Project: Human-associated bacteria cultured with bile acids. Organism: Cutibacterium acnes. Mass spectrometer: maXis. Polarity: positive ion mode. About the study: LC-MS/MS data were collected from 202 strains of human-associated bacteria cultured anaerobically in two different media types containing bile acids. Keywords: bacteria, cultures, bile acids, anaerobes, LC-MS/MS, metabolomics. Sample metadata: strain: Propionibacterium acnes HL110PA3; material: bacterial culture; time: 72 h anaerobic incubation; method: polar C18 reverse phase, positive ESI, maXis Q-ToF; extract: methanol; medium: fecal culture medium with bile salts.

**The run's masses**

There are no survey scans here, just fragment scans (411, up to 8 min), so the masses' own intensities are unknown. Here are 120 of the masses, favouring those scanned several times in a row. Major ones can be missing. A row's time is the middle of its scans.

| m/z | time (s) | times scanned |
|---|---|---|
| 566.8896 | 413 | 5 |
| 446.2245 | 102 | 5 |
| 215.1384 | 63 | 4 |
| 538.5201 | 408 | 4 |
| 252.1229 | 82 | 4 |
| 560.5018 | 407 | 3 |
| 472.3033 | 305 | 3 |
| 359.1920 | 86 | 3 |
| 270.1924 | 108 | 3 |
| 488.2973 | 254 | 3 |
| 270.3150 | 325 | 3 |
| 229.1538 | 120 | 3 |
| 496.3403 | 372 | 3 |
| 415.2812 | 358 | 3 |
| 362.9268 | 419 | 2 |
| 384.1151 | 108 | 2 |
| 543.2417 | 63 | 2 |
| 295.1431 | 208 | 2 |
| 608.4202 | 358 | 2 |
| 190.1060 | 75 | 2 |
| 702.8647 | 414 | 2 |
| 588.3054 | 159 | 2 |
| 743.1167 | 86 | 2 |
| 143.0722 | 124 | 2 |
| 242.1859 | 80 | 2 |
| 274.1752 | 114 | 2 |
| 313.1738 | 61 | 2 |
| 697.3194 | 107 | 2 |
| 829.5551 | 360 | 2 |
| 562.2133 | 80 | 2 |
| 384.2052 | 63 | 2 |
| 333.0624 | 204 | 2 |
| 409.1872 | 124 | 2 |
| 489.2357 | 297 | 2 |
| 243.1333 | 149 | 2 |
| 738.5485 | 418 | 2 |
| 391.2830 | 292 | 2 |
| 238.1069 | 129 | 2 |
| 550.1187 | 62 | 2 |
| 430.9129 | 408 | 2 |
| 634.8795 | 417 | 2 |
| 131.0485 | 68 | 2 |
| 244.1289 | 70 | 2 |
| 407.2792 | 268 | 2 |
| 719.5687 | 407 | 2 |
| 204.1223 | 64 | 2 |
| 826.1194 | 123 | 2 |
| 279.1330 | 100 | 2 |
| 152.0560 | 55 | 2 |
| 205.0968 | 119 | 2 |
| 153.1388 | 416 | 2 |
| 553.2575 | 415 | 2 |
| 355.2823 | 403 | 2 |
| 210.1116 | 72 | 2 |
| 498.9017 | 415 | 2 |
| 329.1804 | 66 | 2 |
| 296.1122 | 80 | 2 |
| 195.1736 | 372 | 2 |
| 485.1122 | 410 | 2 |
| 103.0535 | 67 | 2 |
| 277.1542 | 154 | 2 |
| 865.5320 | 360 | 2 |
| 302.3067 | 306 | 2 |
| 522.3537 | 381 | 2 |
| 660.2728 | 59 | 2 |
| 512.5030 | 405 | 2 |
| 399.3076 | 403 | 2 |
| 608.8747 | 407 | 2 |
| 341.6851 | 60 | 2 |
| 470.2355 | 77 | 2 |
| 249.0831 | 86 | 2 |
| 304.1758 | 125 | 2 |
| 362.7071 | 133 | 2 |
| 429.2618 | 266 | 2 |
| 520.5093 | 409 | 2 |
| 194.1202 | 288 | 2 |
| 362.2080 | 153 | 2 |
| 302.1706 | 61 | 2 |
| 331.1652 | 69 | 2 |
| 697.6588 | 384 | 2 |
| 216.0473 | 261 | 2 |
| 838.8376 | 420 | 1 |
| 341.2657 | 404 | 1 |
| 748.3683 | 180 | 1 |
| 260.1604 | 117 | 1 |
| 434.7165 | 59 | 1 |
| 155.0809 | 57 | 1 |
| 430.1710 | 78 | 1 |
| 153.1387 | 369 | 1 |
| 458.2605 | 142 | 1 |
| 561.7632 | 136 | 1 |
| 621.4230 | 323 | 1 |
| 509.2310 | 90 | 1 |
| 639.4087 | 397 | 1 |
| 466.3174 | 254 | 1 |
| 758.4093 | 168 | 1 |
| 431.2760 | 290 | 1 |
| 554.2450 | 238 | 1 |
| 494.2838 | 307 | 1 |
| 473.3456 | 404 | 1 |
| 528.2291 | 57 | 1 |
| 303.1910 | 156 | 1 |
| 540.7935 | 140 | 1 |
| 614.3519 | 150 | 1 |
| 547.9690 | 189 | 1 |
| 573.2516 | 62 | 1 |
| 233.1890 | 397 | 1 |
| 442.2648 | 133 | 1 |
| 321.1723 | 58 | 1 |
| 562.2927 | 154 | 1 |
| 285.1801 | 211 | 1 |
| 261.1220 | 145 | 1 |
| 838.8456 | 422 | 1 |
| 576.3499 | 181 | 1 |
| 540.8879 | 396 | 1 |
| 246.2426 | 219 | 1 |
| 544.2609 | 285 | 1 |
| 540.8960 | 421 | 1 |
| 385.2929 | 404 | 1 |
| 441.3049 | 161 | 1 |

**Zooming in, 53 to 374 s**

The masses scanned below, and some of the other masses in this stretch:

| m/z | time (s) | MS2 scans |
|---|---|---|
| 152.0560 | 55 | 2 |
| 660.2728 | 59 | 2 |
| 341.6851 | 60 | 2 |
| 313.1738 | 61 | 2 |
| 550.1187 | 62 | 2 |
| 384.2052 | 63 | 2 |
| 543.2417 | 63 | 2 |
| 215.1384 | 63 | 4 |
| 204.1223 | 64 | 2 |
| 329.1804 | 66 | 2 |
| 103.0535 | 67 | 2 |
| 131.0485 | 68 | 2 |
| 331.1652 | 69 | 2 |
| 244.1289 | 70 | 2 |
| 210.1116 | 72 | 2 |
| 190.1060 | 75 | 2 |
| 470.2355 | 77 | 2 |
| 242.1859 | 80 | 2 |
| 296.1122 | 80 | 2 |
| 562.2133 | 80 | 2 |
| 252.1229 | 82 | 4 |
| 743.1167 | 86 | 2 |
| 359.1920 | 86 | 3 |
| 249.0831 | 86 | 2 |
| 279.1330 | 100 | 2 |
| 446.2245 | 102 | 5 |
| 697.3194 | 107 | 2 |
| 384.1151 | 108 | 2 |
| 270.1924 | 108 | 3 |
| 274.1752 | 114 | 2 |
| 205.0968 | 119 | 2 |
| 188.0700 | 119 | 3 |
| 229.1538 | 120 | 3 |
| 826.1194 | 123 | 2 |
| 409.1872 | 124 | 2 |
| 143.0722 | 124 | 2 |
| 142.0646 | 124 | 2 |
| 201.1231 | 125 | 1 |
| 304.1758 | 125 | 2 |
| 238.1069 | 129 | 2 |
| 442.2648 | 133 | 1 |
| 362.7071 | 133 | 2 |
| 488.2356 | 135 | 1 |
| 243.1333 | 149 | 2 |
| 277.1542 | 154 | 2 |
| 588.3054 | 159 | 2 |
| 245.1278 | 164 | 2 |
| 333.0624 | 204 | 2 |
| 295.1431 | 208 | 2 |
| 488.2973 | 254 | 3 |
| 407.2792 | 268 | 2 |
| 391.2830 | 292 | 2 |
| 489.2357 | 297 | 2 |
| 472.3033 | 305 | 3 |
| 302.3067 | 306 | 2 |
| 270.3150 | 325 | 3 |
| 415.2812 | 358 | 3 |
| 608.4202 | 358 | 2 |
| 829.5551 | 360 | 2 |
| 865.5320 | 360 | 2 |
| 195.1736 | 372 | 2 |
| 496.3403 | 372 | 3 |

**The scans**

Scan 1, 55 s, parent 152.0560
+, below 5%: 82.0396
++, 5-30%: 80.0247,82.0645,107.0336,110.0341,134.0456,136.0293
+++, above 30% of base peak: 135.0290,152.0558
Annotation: [M+H]+ of C5H5N5O. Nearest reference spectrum guanine, N=c1nc(O)c2nc[nH]c2[nH]1; the fit is partial, so an isomer is as likely. The isomer Isoguanine (Nc1nc(=O)[nH]c2nc[nH]c12) fits about as well. (Organoheterocyclic compounds > Imidazopyrimidines).
Peaks:
152.0558: C5H6N5O+ (precursor)
135.0290: C5H3N4O+
134.0456: C5H4N5+
110.0341: C4H4N3O+

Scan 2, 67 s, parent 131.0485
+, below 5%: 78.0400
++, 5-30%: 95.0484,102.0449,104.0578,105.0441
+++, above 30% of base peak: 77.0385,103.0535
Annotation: Ion formula C9H7O+; adduct and structure open. Estimated probability 1.00.
Peaks:
103.0535: C8H7+
77.0385: C6H5+

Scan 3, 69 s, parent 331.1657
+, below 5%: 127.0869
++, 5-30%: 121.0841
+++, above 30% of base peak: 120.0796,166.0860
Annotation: Ion formula C18H23N2O4+; adduct and structure open. Estimated probability 1.00.
Peaks:
166.0860: C9H12NO2+
127.0869: C6H11N2O+
120.0796: C8H10N+

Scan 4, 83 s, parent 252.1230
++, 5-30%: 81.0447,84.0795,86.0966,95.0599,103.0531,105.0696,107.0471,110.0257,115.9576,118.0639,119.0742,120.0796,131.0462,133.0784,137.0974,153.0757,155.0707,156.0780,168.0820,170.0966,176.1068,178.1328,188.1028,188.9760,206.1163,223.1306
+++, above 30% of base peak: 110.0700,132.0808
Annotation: C13H18NO4+; most likely C13H17NO4 as [M+H]+. No structure assigned. Estimated probability 0.91.
Peaks:
206.1163: C12H16NO2+
176.1068: C11H14NO+
170.0966: C12H12N+
155.0707: C8H11O3+
132.0808: C9H10N+
120.0796: C8H10N+
118.0639: C8H8N+
105.0696: C8H9+
103.0531: C8H7+
86.0966: C5H12N+
84.0795: C5H10N+
Ranked candidates for C13H17NO4 [M+H]+:
0.16 2-[(2-ethoxyacetyl)amino]-3-phenylpropanoic acid, CCOCC(=O)NC(Cc1ccccc1)C(=O)O
0.11 CC(CNC(Cc1ccccc1)C(=O)O)C(=O)O (in silico)
0.73 none of these

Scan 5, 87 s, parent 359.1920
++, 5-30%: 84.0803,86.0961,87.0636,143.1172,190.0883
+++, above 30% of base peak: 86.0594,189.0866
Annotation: C15H27N4O6+; most likely C15H26N4O6 as [M+H]+. No structure assigned. Estimated probability 0.97.
Peaks:
189.0866: C7H13N2O4+
143.1172: C7H15N2O+
86.0961: C5H12N+
86.0594: C4H8NO+
84.0803: C5H10N+
Ranked candidates for C15H26N4O6 [M+H]+:
0.10 CC(C)CC(NC(=O)CN)C(=O)N1CC(O)CC1C(=O)NCC(=O)O (in silico)
0.04 CCC(C)C(NC(=O)CN)C(=O)N1CC(O)CC1C(=O)NCC(=O)O (in silico)
0.86 none of these

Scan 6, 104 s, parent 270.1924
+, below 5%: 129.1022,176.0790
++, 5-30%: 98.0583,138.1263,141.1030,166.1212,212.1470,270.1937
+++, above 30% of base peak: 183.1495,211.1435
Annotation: C12H24N5O2+; most likely C12H23N5O2 as [M+H]+. No structure assigned. Estimated probability 0.94. Likely class: Carboxylic acids and derivatives.
Peaks:
270.1937: C12H24N5O2+ (precursor)
211.1435: C11H19N2O2+
183.1495: C10H19N2O+
166.1212: C10H16NO+
138.1263: C9H16N+
129.1022: C6H13N2O+
Ranked candidates for C12H23N5O2 [M+H]+:
0.49 cyclo(L-Leu-Arg), CC(C)CC1NC(=O)C(CCCNC(=N)N)NC1=O
0.08 CCC(C)C1NC(=O)C(CCCNC(=N)N)NC1=O (in silico)
0.43 none of these

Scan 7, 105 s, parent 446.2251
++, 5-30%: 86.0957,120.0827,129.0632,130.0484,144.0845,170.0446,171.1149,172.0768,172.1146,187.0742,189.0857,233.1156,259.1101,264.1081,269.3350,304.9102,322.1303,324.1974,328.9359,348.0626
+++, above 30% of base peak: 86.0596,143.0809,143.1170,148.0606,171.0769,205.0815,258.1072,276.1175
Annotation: C18H32N5O8+; most likely C18H31N5O8 as [M+H]+. No structure assigned. Estimated probability 0.92.
Peaks:
324.1974: C14H30NO7+
276.1175: C10H18N3O6+
264.1081: C10H18NO7+
258.1072: C10H16N3O5+
233.1156: C14H17O3+
205.0815: C7H13N2O5+
189.0857: C7H13N2O4+
187.0742: C12H11O2+
171.1149: C13H15+
171.0769: C7H11N2O3+
143.1170: C7H15N2O+
143.0809: C6H11N2O2+
130.0484: C5H8NO3+
86.0957: C5H12N+
86.0596: C4H8NO+
Ranked candidates for C18H31N5O8 [M+H]+:
0.07 CC(C)CC(NC(=O)CN)C(=O)N1CC(O)CC1C(=O)NCC(=O)NC(CO)C(=O)O (in silico)
0.04 CCC(C)C(NC(=O)CN)C(=O)N1CC(O)CC1C(=O)NCC(=O)NC(CO)C(=O)O (in silico)
0.89 none of these

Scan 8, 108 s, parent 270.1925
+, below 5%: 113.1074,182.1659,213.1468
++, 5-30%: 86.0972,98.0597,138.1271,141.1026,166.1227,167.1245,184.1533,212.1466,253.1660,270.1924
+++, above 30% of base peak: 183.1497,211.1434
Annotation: C12H24N5O2+; most likely C12H23N5O2 as [M+H]+. No structure assigned. Estimated probability 0.96. Likely class: Carboxylic acids and derivatives.
Peaks:
270.1924: C12H24N5O2+ (precursor)
253.1660: C12H21N4O2+
211.1434: C11H19N2O2+
183.1497: C10H19N2O+
166.1227: C10H16NO+
141.1026: C7H13N2O+
138.1271: C9H16N+
113.1074: C6H13N2+
98.0597: C5H8NO+
86.0972: C5H12N+
Ranked candidates for C12H23N5O2 [M+H]+:
0.44 cyclo(L-Leu-Arg), CC(C)CC1NC(=O)C(CCCNC(=N)N)NC1=O
0.07 CCC(C)C1NC(=O)C(CCCNC(=N)N)NC1=O (in silico)
0.49 none of these

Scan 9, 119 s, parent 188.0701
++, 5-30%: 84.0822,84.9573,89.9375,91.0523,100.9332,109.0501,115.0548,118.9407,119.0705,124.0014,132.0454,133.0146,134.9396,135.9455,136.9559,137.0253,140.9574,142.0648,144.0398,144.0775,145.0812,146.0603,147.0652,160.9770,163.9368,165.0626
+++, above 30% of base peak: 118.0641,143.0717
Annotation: Ion formula C11H10NO2+; adduct and structure open. Estimated probability 0.98.
Peaks:
146.0603: C9H8NO+
142.0648: C10H8N+
118.0641: C8H8N+
115.0548: C9H7+

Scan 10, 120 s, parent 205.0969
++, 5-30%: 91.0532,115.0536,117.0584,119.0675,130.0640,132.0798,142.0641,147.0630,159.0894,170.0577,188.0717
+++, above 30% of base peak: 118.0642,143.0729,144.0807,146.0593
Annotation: Level 2: Tryptophan | C11H12N2O2 | [M+H]+ | C(c1c[nH]c2ccccc12)C(N)C(=O)O. (Indoles and derivatives).
Peaks:
170.0577: C11H8NO+
146.0593: C9H8NO+
144.0807: C10H10N+
142.0641: C10H8N+
132.0798: C9H10N+ (*Cc1c[nH]c2ccccc12)
130.0640: C9H8N+ indolylmethyl (quinolinium)
118.0642: C8H8N+ (*c1c[nH]c2ccccc12)
115.0536: C9H7+
91.0532: C7H7+

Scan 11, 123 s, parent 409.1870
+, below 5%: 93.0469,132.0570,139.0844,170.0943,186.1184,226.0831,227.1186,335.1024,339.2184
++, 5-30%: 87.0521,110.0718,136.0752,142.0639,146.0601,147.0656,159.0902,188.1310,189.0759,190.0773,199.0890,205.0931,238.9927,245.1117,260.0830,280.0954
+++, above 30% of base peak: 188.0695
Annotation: Elutes with scan 10, and the two masses fit one molecule, C11H12N2O2, as [M+H]+ there and [2M+H]+ here. So this ion is probably C22H25N4O4+.
Peaks:
335.1024: C19H15N2O4+
280.0954: C17H14NO3+
205.0931: C6H13N4O4+
189.0759: C9H9N4O+
188.0695: C11H10NO2+
170.0943: C12H12N+
159.0902: C10H11N2+
146.0601: C9H8NO+
142.0639: C10H8N+
136.0752: C8H10NO+

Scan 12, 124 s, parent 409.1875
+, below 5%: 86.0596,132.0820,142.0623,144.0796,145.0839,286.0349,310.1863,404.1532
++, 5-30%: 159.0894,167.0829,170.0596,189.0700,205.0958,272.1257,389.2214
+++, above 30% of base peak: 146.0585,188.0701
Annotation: Comes out with scan 10, and the two masses fit one molecule, C11H12N2O2, as [M+H]+ there and [2M+H]+ here. So this ion is probably C22H25N4O4+.
Peaks:
272.1257: C16H18NO3+
205.0958: C11H13N2O2+
189.0700: C15H9+
188.0701: C11H10NO2+
170.0596: C11H8NO+
146.0585: C9H8NO+
144.0796: C10H10N+
86.0596: C4H8NO+

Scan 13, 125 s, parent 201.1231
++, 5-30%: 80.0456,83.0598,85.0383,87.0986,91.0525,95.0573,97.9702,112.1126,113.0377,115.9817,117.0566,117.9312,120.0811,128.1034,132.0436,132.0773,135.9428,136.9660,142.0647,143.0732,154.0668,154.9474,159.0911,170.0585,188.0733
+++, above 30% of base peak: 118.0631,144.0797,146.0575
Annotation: Tentative composition C9H17N2O3+. This scan alone may not settle the call. Some main peaks are unassigned, so the spectrum may be mixed.

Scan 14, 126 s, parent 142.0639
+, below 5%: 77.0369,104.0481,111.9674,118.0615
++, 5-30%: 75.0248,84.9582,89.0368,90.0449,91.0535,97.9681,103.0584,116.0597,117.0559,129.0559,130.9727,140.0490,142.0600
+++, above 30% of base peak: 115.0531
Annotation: Tentative composition C10H8N+. Estimated probability 0.89.
Peaks:
115.0531: C9H7+
104.0481: C7H6N+
89.0368: C7H5+
77.0369: C6H5+

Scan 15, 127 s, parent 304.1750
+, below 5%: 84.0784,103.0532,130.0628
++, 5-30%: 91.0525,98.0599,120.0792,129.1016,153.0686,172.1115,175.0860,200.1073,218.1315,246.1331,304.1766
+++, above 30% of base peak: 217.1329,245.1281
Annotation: [M+H]+ of C15H21N5O2; probably N=C(N)NCCCC1NC(=O)C(Cc2ccccc2)NC1=O or a near isomer. Estimated probability 0.76.
Peaks:
304.1766: C15H22N5O2+ (precursor)
245.1281: C14H17N2O2+
217.1329: C13H17N2O+
200.1073: C13H14NO+
175.0860: C10H11N2O+
172.1115: C12H14N+
153.0686: C12H9+
129.1016: C6H13N2O+
120.0792: C8H10N+
103.0532: C8H7+
98.0599: C5H8NO+
91.0525: C7H7+

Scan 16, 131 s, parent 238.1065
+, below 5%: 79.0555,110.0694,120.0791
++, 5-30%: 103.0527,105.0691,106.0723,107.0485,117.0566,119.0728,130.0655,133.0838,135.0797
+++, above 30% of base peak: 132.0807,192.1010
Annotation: Tentatively 2-[(2-methoxyacetyl)amino]-3-phenylpropanoic acid, COCC(=O)NC(Cc1ccccc1)C(=O)O or a related isomer (C12H15NO4, [M+H]+). Estimated probability 0.51. Likely class: Carboxylic acids and derivatives.
Peaks:
192.1010: C11H14NO2+
135.0797: C9H11O+
132.0807: C9H10N+
130.0655: C9H8N+
120.0791: C8H10N+
107.0485: C7H7O+
105.0691: C8H9+
103.0527: C8H7+
Ranked candidates for C12H15NO4 [M+H]+:
0.34 2-[(2-methoxyacetyl)amino]-3-phenylpropanoic acid, COCC(=O)NC(Cc1ccccc1)C(=O)O
0.05 N-lactoyl-phenylalanine, CC(O)C(=O)NC(Cc1ccccc1)C(=O)O
0.61 none of these

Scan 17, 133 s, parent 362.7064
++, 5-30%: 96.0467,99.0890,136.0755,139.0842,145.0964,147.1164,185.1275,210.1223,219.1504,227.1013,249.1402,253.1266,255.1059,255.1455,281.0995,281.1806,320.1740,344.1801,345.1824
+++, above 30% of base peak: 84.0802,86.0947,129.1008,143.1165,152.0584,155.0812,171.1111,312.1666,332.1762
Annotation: Fragments with one fitting formula: 147.1164 C11H15+, 86.0947 C5H12N+, 84.0802 C5H10N+.

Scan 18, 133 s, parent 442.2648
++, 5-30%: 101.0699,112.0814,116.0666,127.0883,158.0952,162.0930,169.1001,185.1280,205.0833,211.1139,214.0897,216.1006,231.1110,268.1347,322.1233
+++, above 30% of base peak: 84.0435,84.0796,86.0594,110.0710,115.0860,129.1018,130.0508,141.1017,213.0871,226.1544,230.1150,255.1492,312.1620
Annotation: C20H36N5O6+; most likely C20H35N5O6 as [M+H]+. No structure assigned. This scan alone may not settle the call. Estimated probability 0.90.
Peaks:
231.1110: C13H15N2O2+
226.1544: C11H20N3O2+
216.1006: C13H14NO2+
213.0871: C9H13N2O4+
185.1280: C9H17N2O2+
169.1001: C13H13+
158.0952: C11H12N+
141.1017: C7H13N2O+
129.1018: C6H13N2O+
115.0860: C5H11N2O+
110.0710: C5H8N3+
101.0699: C4H9N2O+
86.0594: C4H8NO+
84.0796: C5H10N+
84.0435: C4H6NO+
Ranked candidates for C20H35N5O6 [M+H]+:
0.07 CC(C)CC(N)C(=O)NC(C(=O)N1CCCC1C(=O)NC(CC(N)=O)C(=O)O)C(C)C (in silico)
0.05 CCC(C)C(N)C(=O)NC(C(=O)N1CCCC1C(=O)NC(CC(N)=O)C(=O)O)C(C)C (in silico)
0.88 none of these

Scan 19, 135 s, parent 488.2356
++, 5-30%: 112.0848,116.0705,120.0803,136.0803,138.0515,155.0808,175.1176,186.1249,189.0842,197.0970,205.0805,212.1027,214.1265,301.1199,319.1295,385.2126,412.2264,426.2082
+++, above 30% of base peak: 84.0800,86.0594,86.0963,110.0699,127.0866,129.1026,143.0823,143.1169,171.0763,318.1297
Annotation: C20H34N5O9+; most likely C20H33N5O9 as [M+H]+. No structure assigned. Estimated probability 0.73.
Peaks:
212.1027: C9H14N3O3+
205.0805: C7H13N2O5+
175.1176: C6H15N4O2+
171.0763: C7H11N2O3+
155.0808: C7H11N2O2+
143.1169: C7H15N2O+
129.1026: C6H13N2O+
127.0866: C6H11N2O+
120.0803: C8H10N+
116.0705: C5H10NO2+
110.0699: C5H8N3+
86.0963: C5H12N+
86.0594: C4H8NO+
84.0800: C5H10N+
Ranked candidates for C20H33N5O9 [M+H]+:
0.25 CC(C)CC(NC(=O)CN)C(=O)N1CC(O)CC1C(=O)NCC(=O)NC(CCC(=O)O)C(=O)O
0.03 CCC(C)C(NC(=O)CN)C(=O)N1CC(O)CC1C(=O)NCC(=O)NC(CCC(=O)O)C(=O)O (in silico)
0.72 none of these

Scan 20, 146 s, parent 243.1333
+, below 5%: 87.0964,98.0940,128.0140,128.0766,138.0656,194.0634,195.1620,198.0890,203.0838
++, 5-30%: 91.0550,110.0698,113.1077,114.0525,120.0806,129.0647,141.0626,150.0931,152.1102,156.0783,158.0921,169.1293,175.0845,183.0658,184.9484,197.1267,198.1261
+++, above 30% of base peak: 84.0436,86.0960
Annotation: C11H19N2O4+; most likely C11H18N2O4 as [M+H]+. No structure assigned. Estimated probability 0.83.
Peaks:
197.1267: C10H17N2O2+
175.0845: C10H11N2O+
129.0647: C5H9N2O2+
120.0806: C8H10N+
113.1077: C6H13N2+
91.0550: C7H7+
86.0960: C5H12N+
84.0436: C4H6NO+
Ranked candidates for C11H18N2O4 [M+H]+:
0.07 CC(C)CC1NC(=O)C(CCC(=O)O)NC1=O
0.04 3-(5-butan-2-yl-3,6-dioxopiperazin-2-yl)propanoic acid, CCC(C)C1NC(=O)C(CCC(=O)O)NC1=O
0.89 none of these

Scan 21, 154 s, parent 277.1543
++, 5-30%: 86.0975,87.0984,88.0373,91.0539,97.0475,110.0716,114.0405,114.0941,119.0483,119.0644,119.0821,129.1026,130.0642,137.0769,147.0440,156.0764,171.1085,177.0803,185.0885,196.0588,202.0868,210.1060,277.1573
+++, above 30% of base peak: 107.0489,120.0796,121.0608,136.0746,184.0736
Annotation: Ion C15H21N2O3+; neutral C15H20N2O3, RDBE 7; structure open.
Peaks:
202.0868: C12H12NO2+
147.0440: C9H7O2+
136.0746: C8H10NO+
130.0642: C9H8N+
129.1026: C6H13N2O+
121.0608: C3H9N2O3+
120.0796: C8H10N+
119.0821: C4H11N2O2+
119.0483: C8H7O+
107.0489: C7H7O+
91.0539: C7H7+

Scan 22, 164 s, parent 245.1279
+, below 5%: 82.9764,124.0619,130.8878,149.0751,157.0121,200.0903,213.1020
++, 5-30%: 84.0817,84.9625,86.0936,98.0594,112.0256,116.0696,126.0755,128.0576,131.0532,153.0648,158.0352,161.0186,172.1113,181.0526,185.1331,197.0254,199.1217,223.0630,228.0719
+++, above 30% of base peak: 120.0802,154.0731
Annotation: Ion formula C14H17N2O2+; adduct and structure open. Estimated probability 1.00.
Peaks:
213.1020: C13H13N2O+
199.1217: C13H15N2+
172.1113: C12H14N+
153.0648: C7H9N2O2+
120.0802: C8H10N+
116.0696: C5H10NO2+
98.0594: C5H8NO+
84.0817: C5H10N+

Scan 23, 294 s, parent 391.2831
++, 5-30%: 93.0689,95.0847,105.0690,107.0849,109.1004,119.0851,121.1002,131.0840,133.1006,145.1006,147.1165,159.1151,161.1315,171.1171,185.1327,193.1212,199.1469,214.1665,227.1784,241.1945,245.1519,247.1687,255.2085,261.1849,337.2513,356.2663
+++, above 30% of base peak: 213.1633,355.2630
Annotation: C24H39O4+; most likely C24H38O4 as [M+H]+. No structure assigned. Estimated probability 0.79. Likely class: Steroids and steroid derivatives.
Peaks:
355.2630: C24H35O2+
337.2513: C24H33O+
261.1849: C17H25O2+
255.2085: C19H27+
247.1687: C16H23O2+
245.1519: C16H21O2+
241.1945: C18H25+
227.1784: C17H23+
213.1633: C16H21+
199.1469: C15H19+
193.1212: C12H17O2+
185.1327: C14H17+
171.1171: C13H15+
161.1315: C12H17+
159.1151: C12H15+
147.1165: C11H15+
145.1006: C11H13+
133.1006: C10H13+
131.0840: C10H11+
121.1002: C9H13+
119.0851: C9H11+
109.1004: C8H13+
107.0849: C8H11+
105.0690: C8H9+
95.0847: C7H11+
93.0689: C7H9+
Ranked candidates:
0.16 CC(CCC(=O)O)C1CCC2C3CC(=O)C4CC(O)CCC4(C)C3CCC12C as [M+H]+
0.06 3beta,7beta-Dihydroxychol-5-en-24-oic Acid, CC(CCC(=O)O)C1CCC2C3C(O)C=C4CC(O)CCC4(C)C3CCC12C as [M+H]+
0.04 Muricholic acid, CC(CCC(=O)O)C1CCC2C3C(O)C(O)C4CC(O)CCC4(C)C3CCC12C as [M+H-H2O]+
0.04 12alpha-hydroxy-3-oxo-5beta-cholan-24-oate, CC(CCC(=O)O)C1CCC2C3CCC4CC(=O)CCC4(C)C3CC(O)C12C as [M+H]+
0.70 none of these

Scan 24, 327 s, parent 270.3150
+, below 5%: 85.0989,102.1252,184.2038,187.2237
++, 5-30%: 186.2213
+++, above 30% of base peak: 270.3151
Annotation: Ion formula C18H40N+; adduct and structure open. Estimated probability 1.00.
Peaks:
270.3151: C18H40N+ (precursor)
186.2213: C12H28N+
184.2038: C12H26N+

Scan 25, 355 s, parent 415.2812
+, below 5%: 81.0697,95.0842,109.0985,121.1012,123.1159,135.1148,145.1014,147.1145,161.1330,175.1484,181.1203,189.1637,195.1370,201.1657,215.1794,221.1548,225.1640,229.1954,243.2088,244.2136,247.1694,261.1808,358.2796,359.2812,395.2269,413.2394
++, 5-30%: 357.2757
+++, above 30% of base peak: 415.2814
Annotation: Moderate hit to ChenoDeoxyCholic acid, CC(CCC(=O)O)C1CCC2C3C(O)CC4CC(O)CCC4(C)C3CCC12C; C24H40O4 as [M+Na]+. The formula is firmer than the structure. Ambiguous: Deoxycholic acid (CC(CCC(=O)O)C1CCC2C3CCC4CC(O)CCC4(C)C3CC(O)C12C) fits too.
Peaks:
415.2814: C24H40NaO4+ (precursor)
261.1808: C15H26NaO2+
247.1694: C16H23O2+
229.1954: C17H25+
215.1794: C16H23+
195.1370: C12H19O2+
189.1637: C14H21+
175.1484: C13H19+
161.1330: C12H17+
145.1014: C11H13+
123.1159: C9H15+
121.1012: C9H13+
95.0842: C7H11+

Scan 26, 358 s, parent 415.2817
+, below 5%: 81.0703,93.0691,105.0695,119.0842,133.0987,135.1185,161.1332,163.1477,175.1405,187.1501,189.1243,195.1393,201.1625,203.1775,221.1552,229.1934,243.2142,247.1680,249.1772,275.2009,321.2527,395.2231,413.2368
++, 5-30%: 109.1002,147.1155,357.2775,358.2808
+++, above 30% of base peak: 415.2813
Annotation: Ion formula C24H40NaO4+; adduct and structure open. Estimated probability 0.98. Likely class: Steroids and steroid derivatives.
Peaks:
415.2813: C24H40NaO4+ (precursor)
275.2009: C18H27O2+
247.1680: C16H23O2+
229.1934: C17H25+
201.1625: C15H21+
189.1243: C11H18NaO+
163.1477: C12H19+
147.1155: C11H15+
119.0842: C9H11+
109.1002: C8H13+
105.0695: C8H9+
93.0691: C7H9+
81.0703: C6H9+

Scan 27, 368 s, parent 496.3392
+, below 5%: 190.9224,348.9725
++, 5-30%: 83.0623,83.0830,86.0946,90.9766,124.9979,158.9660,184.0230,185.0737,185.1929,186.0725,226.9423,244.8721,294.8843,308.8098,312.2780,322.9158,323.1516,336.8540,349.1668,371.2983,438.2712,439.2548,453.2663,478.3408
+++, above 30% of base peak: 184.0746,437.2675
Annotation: Ion formula C24H51NO7P+; adduct and structure open. Estimated probability 0.99. Likely class: Glycerophospholipids.
Peaks:
437.2675: C21H42O7P+
184.0746: C12H10NO+
124.9979: C2H6O4P+
86.0946: C5H12N+

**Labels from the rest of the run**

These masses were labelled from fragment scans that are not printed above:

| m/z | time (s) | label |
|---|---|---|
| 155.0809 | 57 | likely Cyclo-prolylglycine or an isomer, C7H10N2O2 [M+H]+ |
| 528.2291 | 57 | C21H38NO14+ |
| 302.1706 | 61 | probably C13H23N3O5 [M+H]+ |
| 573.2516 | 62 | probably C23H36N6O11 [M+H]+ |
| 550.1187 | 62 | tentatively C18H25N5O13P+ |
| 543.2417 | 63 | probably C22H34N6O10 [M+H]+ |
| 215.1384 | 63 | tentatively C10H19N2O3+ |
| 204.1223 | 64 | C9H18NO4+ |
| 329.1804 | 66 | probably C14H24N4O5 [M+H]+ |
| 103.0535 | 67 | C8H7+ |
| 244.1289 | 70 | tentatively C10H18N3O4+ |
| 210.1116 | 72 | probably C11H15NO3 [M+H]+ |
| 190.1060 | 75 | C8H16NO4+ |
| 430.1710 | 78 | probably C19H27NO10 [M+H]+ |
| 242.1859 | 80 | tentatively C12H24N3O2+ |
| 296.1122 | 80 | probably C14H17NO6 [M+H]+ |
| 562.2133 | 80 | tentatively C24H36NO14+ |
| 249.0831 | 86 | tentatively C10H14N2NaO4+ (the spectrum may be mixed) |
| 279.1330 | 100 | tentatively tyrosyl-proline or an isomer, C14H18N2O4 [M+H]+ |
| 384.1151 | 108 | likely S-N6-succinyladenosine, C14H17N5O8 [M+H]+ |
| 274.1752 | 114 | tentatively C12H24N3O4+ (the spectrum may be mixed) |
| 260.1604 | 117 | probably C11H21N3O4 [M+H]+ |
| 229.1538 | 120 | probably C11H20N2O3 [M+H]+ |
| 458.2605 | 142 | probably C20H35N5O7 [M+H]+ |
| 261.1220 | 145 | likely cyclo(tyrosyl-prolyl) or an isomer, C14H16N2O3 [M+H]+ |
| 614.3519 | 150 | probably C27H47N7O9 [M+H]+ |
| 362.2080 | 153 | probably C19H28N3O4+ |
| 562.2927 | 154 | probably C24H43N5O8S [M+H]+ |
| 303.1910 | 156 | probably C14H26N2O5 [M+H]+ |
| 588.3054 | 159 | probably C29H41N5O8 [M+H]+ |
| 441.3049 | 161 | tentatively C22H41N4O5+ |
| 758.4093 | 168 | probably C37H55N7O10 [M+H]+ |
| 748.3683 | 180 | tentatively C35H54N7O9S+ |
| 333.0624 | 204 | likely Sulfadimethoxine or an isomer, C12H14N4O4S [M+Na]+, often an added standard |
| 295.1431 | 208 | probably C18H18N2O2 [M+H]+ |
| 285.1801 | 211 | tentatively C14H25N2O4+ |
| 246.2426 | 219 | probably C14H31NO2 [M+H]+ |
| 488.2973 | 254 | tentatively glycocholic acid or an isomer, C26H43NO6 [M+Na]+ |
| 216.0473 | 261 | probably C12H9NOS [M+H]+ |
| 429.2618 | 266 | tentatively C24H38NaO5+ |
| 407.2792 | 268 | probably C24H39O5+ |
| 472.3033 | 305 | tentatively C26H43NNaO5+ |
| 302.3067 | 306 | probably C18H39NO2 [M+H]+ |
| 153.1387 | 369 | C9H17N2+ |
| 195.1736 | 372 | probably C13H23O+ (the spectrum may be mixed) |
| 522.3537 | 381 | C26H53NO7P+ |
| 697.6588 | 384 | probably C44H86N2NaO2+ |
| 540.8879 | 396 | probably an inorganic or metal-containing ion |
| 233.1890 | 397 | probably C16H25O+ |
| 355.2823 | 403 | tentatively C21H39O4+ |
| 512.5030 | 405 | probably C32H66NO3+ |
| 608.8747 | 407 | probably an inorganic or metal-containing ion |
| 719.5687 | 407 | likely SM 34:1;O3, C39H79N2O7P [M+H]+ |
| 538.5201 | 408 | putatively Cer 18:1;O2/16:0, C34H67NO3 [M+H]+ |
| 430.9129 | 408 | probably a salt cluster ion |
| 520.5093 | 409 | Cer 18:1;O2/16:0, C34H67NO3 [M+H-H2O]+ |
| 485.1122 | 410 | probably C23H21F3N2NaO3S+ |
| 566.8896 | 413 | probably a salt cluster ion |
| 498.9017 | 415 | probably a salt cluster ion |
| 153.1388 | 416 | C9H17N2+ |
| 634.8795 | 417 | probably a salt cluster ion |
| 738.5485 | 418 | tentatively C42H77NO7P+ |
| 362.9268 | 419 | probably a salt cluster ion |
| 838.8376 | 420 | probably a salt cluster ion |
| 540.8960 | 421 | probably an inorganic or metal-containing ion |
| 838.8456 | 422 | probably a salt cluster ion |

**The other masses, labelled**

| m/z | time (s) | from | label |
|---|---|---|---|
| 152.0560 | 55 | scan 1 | tentatively guanine or an isomer, C5H5N5O [M+H]+ |
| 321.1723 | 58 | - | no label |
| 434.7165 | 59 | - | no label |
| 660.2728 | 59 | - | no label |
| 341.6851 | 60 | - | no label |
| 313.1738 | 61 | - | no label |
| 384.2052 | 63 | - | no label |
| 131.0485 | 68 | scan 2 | C9H7O+ |
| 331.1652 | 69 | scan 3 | C18H23N2O4+ |
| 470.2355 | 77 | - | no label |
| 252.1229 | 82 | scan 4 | probably C13H17NO4 [M+H]+ |
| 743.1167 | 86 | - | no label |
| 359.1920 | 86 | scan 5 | probably C15H26N4O6 [M+H]+ |
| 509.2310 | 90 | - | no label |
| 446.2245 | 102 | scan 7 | probably C18H31N5O8 [M+H]+ |
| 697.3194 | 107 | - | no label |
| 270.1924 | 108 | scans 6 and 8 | probably C12H23N5O2 [M+H]+ |
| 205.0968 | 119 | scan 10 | putatively Tryptophan, C11H12N2O2 [M+H]+ |
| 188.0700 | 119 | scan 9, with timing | probably [M+H-NH3]+ of the molecule that gives 205.0968 (putatively Tryptophan) |
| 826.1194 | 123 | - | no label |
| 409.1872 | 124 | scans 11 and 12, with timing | probably [2M+H]+ of the molecule that gives 205.0968 (putatively Tryptophan) |
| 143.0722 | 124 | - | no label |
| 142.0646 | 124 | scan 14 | tentatively C10H8N+ |
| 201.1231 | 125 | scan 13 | tentatively C9H17N2O3+ (the spectrum may be mixed) |
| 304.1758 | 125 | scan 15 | likely N=C(N)NCCCC1NC(=O)C(Cc2ccccc2)NC1=O or an isomer, C15H21N5O2 [M+H]+ |
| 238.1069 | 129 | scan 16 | tentatively 2-[(2-methoxyacetyl)amino]-3-phenylpropanoic acid or an isomer, C12H15NO4 [M+H]+ |
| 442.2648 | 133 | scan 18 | probably C20H35N5O6 [M+H]+ |
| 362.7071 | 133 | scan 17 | no label |
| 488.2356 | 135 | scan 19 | probably C20H33N5O9 [M+H]+ |
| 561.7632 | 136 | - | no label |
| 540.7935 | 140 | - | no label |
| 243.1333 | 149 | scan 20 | probably C11H18N2O4 [M+H]+ |
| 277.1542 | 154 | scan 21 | C15H21N2O3+ |
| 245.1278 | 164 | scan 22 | C14H17N2O2+ |
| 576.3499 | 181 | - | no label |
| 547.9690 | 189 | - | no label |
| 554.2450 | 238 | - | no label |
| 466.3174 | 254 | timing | probably [M+H]+ of the molecule that gives 488.2973 (tentatively glycocholic acid or an isomer) |
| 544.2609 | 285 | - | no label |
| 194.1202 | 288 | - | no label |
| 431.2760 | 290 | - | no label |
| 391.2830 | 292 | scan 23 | probably C24H38O4 [M+H]+ |
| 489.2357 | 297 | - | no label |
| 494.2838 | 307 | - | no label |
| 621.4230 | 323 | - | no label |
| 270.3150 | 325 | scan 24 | C18H40N+ |
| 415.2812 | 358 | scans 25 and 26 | tentatively ChenoDeoxyCholic acid or an isomer, C24H40O4 [M+Na]+ |
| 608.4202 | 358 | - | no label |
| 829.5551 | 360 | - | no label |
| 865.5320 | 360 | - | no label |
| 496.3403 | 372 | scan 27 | C24H51NO7P+ |
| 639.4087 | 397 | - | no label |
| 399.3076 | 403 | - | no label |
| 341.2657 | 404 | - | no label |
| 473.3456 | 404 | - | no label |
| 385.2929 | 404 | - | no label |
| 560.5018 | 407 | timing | probably [M+Na]+ of the molecule that gives 538.5201 (putatively Cer 18:1;O2/16:0) |
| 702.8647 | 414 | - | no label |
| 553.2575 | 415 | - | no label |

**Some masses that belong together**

- At 119 s, 3 masses probably come from one molecule, putatively Tryptophan (C11H12N2O2): 205.0968 [M+H]+, 409.1872 [2M+H]+ and 188.0700 [M+H-NH3]+.
- At 254 s, 2 masses probably come from one molecule, tentatively glycocholic acid or an isomer (C26H43NO6): 488.2973 [M+Na]+ and 466.3174 [M+H]+.
- At 408 s, 2 masses probably come from one molecule, putatively Cer 18:1;O2/16:0 (C34H67NO3): 538.5201 [M+H]+ and 560.5018 [M+Na]+.